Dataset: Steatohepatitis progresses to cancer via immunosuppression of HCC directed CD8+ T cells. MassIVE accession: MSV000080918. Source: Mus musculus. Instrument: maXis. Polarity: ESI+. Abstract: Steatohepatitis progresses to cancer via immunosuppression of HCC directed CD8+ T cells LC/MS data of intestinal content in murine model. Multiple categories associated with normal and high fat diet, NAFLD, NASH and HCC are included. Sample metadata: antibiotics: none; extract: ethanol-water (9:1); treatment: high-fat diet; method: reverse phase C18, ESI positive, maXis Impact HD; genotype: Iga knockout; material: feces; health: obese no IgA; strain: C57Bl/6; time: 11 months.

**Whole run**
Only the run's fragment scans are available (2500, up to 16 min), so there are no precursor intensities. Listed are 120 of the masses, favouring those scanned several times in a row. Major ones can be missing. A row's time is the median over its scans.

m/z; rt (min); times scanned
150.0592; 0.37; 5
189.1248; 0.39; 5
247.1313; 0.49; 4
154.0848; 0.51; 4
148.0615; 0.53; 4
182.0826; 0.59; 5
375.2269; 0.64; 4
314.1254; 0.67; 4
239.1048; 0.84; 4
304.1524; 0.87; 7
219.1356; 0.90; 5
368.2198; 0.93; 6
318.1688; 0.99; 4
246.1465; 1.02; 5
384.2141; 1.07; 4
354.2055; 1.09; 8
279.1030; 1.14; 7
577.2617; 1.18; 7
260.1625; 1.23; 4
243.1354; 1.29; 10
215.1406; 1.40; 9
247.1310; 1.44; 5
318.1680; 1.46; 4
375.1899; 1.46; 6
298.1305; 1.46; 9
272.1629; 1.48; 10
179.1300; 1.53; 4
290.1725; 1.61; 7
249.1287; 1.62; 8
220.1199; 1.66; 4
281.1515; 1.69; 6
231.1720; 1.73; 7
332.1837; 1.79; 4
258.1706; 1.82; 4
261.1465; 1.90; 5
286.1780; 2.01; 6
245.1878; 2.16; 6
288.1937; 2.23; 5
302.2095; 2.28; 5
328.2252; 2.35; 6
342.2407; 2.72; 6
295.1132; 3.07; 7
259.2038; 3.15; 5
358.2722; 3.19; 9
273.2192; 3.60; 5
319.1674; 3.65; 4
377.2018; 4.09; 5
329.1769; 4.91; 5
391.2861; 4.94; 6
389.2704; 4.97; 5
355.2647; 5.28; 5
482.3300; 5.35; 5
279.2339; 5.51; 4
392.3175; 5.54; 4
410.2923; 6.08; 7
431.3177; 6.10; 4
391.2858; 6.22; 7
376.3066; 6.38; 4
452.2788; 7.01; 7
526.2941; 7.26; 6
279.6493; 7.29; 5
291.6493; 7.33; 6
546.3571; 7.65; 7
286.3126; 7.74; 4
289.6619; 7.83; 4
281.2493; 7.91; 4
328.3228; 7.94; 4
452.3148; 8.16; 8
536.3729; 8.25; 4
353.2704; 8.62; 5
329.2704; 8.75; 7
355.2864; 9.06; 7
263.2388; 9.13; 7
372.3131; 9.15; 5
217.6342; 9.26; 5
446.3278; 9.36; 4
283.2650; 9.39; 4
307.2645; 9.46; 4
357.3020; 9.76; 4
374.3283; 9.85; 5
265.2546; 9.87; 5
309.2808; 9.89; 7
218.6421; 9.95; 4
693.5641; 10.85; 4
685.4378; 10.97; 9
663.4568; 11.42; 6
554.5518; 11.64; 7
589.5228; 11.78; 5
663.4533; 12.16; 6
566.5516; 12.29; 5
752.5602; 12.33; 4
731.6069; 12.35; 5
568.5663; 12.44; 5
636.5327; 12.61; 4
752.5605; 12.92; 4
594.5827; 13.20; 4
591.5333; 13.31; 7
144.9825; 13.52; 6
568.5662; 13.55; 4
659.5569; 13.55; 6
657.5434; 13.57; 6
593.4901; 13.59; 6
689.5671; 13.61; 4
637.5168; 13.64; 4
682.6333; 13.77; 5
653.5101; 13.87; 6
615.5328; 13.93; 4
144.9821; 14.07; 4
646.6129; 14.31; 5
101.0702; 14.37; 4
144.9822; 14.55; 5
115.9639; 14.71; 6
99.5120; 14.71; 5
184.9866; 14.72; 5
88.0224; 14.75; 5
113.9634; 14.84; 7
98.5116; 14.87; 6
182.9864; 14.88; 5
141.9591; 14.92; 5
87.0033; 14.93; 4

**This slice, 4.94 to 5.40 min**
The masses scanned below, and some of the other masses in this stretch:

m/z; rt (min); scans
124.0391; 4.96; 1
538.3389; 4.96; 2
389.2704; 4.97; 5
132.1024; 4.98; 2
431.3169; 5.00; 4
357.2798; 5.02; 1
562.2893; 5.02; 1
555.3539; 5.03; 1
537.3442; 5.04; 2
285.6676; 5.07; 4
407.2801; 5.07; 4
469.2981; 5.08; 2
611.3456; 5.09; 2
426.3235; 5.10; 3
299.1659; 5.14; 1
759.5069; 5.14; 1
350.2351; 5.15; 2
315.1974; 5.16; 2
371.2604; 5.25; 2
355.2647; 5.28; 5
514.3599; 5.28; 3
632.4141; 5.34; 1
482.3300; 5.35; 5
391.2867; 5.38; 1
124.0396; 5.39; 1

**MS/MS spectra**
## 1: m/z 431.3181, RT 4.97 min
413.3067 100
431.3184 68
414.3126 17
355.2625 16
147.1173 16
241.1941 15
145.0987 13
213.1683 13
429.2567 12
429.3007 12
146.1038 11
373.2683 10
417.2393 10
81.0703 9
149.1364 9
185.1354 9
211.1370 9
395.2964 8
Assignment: Best ion formula, uncertain: C27H43O4+.
Peaks:
81.0703 C6H9+
147.1173 C11H15+
241.1941 C18H25+
355.2625 C24H35O2+ (loss of C3H8O2)
395.2964 C27H39O2+ (loss of 2 H2O)
413.3067 C27H41O3+ (loss of H2O)
431.3184 C27H43O4+ (precursor)

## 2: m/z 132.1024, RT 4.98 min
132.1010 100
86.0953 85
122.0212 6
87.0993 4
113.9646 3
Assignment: Tentatively Leucine, CC(C)CC(N)C(=O)O or a related isomer (C6H13NO2, [M+H]+).
Peaks:
86.0953 C5H12N+ (loss of CH2O2)
132.1010 C6H14NO2+ (precursor)

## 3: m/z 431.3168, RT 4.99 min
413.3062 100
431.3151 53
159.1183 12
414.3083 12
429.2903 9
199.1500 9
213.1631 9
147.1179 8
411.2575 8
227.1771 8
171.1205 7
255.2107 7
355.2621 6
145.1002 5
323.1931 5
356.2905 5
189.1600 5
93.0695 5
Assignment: Ion formula C27H43O4+; adduct and structure open.
Peaks:
93.0695 C7H9+
145.1002 C11H13+
147.1179 C11H15+
213.1631 C16H21+
255.2107 C19H27+
355.2621 C24H35O2+ (loss of C3H8O2)
413.3062 C27H41O3+ (loss of H2O)
431.3151 C27H43O4+ (precursor)
Possible structures for C27H46O6 [M+H-2H2O]+ (probability):
CC(CCC(=O)OCCCO)C1CCC2C3C(O)CC4CC(O)CCC4(C)C3CC(O)C12C, p=9%
COCCOC(=O)CCC(C)C1CCC2C3C(O)CC4CC(O)CCC4(C)C3CC(O)C12C, p=5%
not listed, p=86%

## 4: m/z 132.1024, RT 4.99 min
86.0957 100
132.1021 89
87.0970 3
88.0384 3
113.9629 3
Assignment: Ion C6H14NO2+, likely [M+H]+ of C6H13NO2; structure open.
Peaks:
86.0957 C5H12N+ (loss of CH2O2)
132.1021 C6H14NO2+ (precursor)
Possible structures for C6H13NO2 [M+H]+ (probability):
Leucine, CC(C)CC(N)C(=O)O, p=25%
Isoleucine, CCC(C)C(N)C(=O)O, p=6%
not listed, p=69%

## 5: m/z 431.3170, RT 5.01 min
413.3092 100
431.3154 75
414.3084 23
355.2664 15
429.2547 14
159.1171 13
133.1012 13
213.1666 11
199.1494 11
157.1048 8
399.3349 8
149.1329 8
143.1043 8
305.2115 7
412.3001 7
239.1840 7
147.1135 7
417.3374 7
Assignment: Ion formula C27H43O4+; adduct and structure open. This scan alone may not settle the call.

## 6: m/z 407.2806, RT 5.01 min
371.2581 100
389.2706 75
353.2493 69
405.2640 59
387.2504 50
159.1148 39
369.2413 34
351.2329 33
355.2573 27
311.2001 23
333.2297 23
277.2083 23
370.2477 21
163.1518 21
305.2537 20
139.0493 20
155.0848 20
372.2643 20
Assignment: Losses from the precursor: H2O to 389.2706, 2 H2O to 371.2581, 3 H2O to 353.2493. Formula: undetermined. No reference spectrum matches.

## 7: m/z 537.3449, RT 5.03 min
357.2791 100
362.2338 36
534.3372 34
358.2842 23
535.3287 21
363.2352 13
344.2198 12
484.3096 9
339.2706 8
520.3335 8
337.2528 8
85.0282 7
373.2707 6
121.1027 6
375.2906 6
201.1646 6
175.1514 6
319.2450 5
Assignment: Best ion formula, uncertain: C30H49O8+.
Peaks:
85.0282 C4H5O2+
201.1646 C15H21+
319.2450 C17H35O5+
339.2706 C24H35O+
357.2791 C24H37O2+
373.2707 C24H37O3+
375.2906 C24H39O3+

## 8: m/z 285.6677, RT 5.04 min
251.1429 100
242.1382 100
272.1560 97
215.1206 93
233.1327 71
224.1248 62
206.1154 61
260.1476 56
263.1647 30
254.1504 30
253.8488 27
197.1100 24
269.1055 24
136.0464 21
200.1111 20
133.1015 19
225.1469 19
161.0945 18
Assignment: Formula: undetermined. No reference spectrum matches.

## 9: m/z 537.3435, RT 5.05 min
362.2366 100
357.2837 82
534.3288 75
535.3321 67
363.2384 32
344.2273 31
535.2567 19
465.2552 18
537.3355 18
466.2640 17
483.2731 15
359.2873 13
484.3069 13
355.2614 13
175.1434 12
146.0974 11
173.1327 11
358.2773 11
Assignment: Small ions: 173.1327 C13H17+, 146.0974 C10H12N+. Formula: undetermined. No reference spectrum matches.

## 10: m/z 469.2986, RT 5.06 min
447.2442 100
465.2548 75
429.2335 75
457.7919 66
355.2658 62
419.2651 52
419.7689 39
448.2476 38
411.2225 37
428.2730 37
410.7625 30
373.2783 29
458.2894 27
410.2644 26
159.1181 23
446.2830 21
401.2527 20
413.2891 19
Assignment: Best ion formula, uncertain: C27H42NaO5+. This ion alone may not settle the call. Some main peaks are unassigned, so the spectrum may be mixed.

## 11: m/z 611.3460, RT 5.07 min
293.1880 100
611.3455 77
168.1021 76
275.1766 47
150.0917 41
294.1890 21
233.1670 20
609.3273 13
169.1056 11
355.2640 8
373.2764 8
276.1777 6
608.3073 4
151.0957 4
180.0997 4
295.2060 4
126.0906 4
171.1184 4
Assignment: Ion C33H47N4O7+, likely [M+H]+ of C33H46N4O7; structure open.
Peaks:
150.0917 C9H12NO+
168.1021 C9H14NO2+
275.1766 C16H23N2O2+
355.2640 C24H35O2+
611.3455 C33H47N4O7+ (precursor)

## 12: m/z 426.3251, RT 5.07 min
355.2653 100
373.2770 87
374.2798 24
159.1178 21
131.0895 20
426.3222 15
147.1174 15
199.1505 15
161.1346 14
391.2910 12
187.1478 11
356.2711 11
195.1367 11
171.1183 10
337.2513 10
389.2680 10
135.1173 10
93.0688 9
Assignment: Ion C24H44NO5+, likely [M+NH4]+ of C24H40O5; structure open.
Peaks:
93.0688 C7H9+
135.1173 C10H15+
147.1174 C11H15+
159.1178 C12H15+
171.1183 C13H15+
187.1478 C14H19+
195.1367 C12H19O2+
337.2513 C24H33O+
355.2653 C24H35O2+
373.2770 C24H37O3+ (loss of 2 H2O + NH3)
426.3222 C24H44NO5+ (precursor)
Possible structures for C24H40O5 [M+NH4]+ (probability):
Muricholic acid, CC(CCC(=O)O)C1CCC2C3C(O)C(O)C4CC(O)CCC4(C)C3CCC12C, p=26%
cholic acid, CC(CCC(=O)O)C1CCC2C3C(O)CC4CC(O)CCC4(C)C3CC(O)C12C, p=7%
1beta,3alpha,7alpha-Trihydroxy-5beta-cholan-24-oic Acid, CC(CCC(=O)O)C1CCC2C3C(O)CC4CC(O)CC(O)C4(C)C3CCC12C, p=5%
1,3,12-Trihydroxycholan-24-oic acid, CC(CCC(=O)O)C1CCC2C3CCC4CC(O)CC(O)C4(C)C3CC(O)C12C, p=5%
avicholic acid, CC(CCC(=O)O)C1C(O)CC2C3C(O)CC4CC(O)CCC4(C)C3CCC21C, p=5%
not listed, p=52%

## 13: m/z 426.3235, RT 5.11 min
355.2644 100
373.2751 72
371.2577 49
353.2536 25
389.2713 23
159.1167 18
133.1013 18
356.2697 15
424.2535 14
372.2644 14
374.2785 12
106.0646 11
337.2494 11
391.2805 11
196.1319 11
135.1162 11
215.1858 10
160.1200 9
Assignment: Ion formula C24H44NO5+; adduct and structure open.
Peaks:
133.1013 C10H13+
135.1162 C10H15+
159.1167 C12H15+
196.1319 C11H18NO2+
337.2494 C24H33O+
355.2644 C24H35O2+
373.2751 C24H37O3+ (loss of 2 H2O + NH3)
391.2805 C24H39O4+ (loss of H2O + NH3)

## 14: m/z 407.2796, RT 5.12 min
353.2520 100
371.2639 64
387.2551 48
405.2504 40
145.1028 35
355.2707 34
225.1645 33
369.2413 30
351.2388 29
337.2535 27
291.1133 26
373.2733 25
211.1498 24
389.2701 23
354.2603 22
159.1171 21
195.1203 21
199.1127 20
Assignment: Best ion formula, uncertain: C24H39O5+.

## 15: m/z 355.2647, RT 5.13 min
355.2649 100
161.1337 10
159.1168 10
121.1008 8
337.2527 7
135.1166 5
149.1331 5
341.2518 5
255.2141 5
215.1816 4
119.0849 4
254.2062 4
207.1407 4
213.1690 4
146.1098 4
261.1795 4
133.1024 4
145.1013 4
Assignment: Ion formula C24H35O2+; adduct and structure open.
Peaks:
119.0849 C9H11+
121.1008 C9H13+
133.1024 C10H13+
135.1166 C10H15+
145.1013 C11H13+
149.1331 C11H17+
159.1168 C12H15+
161.1337 C12H17+
337.2527 C24H33O+ (loss of H2O)
355.2649 C24H35O2+ (precursor)

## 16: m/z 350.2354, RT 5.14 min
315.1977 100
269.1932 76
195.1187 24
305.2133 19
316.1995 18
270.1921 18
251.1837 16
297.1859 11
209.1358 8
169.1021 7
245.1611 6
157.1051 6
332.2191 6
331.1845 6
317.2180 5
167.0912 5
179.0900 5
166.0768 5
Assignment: Ion formula C20H32NO4+; adduct and structure open. This scan alone may not settle the call. Some main peaks are unassigned, so the spectrum may be mixed.

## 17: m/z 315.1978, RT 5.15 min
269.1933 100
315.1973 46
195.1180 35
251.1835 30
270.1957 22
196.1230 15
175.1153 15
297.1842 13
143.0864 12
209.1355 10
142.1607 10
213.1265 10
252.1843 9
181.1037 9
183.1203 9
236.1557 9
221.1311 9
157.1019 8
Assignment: Ion formula C20H27O3+; adduct and structure open. This scan alone may not settle the call.

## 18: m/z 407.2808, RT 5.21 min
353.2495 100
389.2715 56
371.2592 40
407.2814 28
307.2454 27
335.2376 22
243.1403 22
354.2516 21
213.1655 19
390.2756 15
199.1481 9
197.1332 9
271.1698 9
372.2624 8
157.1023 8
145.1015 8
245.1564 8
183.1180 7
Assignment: Tentative: 3-alpha-7-beta-12-keto (C24H38O5, [M+H]+), CC(CCC(=O)O)C1CCC2C3C(O)CC4CC(O)CCC4(C)C3CC(=O)C12C, or a close isomer.
Peaks:
145.1015 C11H13+
157.1023 C12H13+
183.1180 C14H15+
197.1332 C15H17+
199.1481 C15H19+
213.1655 C16H21+
307.2454 C16H35O5+
335.2376 C24H31O+
353.2495 C24H33O2+ (loss of 3 H2O)
371.2592 C24H35O3+ (loss of 2 H2O)
389.2715 C24H37O4+ (loss of H2O)
407.2814 C24H39O5+ (precursor)

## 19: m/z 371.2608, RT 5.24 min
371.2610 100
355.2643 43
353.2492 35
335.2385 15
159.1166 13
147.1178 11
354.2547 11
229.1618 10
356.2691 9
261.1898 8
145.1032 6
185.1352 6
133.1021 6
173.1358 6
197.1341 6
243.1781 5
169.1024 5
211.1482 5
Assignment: Ion formula C24H35O3+; adduct and structure open. May be an in-source fragment.

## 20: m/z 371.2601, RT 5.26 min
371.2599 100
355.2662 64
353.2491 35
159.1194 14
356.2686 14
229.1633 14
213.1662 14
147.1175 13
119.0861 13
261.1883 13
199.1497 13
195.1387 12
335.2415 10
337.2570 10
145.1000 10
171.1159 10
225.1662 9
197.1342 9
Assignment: Ion formula C24H35O3+; adduct and structure open. May be an in-source fragment.

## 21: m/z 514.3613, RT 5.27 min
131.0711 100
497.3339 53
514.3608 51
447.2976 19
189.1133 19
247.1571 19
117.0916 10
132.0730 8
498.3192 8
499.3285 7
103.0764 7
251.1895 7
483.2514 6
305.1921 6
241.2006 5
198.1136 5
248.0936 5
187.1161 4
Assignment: Losses from the precursor: NH3 to 497.3339. Small ions: 103.0764 C5H11O2+. Formula: undetermined. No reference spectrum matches.

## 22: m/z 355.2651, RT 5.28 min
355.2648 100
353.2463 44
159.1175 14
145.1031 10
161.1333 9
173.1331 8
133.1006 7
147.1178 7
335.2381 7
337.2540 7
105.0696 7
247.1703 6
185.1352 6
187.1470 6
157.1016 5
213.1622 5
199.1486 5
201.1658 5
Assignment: Ion formula C24H35O2+; adduct and structure open.
Peaks:
105.0696 C8H9+
133.1006 C10H13+
147.1178 C11H15+
157.1016 C12H13+
159.1175 C12H15+
161.1333 C12H17+
173.1331 C13H17+
187.1470 C14H19+
199.1486 C15H19+
213.1622 C16H21+
247.1703 C16H23O2+
337.2540 C24H33O+ (loss of H2O)
355.2648 C24H35O2+ (precursor)

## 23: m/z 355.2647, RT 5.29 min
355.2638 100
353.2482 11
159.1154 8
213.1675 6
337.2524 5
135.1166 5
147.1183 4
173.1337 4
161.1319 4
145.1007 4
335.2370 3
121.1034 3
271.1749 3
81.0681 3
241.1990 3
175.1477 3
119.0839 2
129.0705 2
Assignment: Best ion formula, uncertain: C24H35O2+.

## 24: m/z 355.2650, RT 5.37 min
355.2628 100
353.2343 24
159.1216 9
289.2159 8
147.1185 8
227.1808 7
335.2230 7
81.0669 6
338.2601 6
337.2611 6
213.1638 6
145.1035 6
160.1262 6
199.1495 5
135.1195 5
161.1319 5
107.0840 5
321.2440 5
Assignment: Ion formula C24H35O2+; adduct and structure open. This scan alone may not settle the call.

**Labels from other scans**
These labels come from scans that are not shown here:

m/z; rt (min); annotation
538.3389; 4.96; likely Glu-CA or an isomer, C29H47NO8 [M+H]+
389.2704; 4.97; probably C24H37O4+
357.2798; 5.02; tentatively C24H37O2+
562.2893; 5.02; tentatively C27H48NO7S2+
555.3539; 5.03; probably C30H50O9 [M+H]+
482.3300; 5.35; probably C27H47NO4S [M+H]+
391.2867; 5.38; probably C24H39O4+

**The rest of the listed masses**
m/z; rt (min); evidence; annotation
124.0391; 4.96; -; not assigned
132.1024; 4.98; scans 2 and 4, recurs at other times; tentatively Leucine or an isomer, C6H13NO2 [M+H]+ (perhaps background, or a peak's tail)
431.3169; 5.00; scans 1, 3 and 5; tentatively C27H43O4+
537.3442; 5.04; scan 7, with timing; probably [M+H-H2O]+ of the molecule that gives 555.3539 (C30H50O9)
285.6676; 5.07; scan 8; not assigned
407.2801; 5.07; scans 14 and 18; tentatively 3-alpha-7-beta-12-keto or an isomer, C24H38O5 [M+H]+
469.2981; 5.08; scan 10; tentatively C27H42NaO5+ (the spectrum may be mixed)
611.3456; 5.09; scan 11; probably C33H46N4O7 [M+H]+
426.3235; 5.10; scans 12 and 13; probably C24H40O5 [M+NH4]+
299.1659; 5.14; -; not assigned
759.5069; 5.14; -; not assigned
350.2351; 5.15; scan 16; probably C20H32NO4+ (the spectrum may be mixed)
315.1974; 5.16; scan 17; probably C20H27O3+
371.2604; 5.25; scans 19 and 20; probably C24H35O3+
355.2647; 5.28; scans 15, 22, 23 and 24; C24H35O2+
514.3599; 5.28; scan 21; not assigned
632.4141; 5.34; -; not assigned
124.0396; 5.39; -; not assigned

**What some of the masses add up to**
- At 5.03 min, 2 masses probably come from one molecule, C30H50O9: 555.3539 [M+H]+ and 537.3442 [M+H-H2O]+.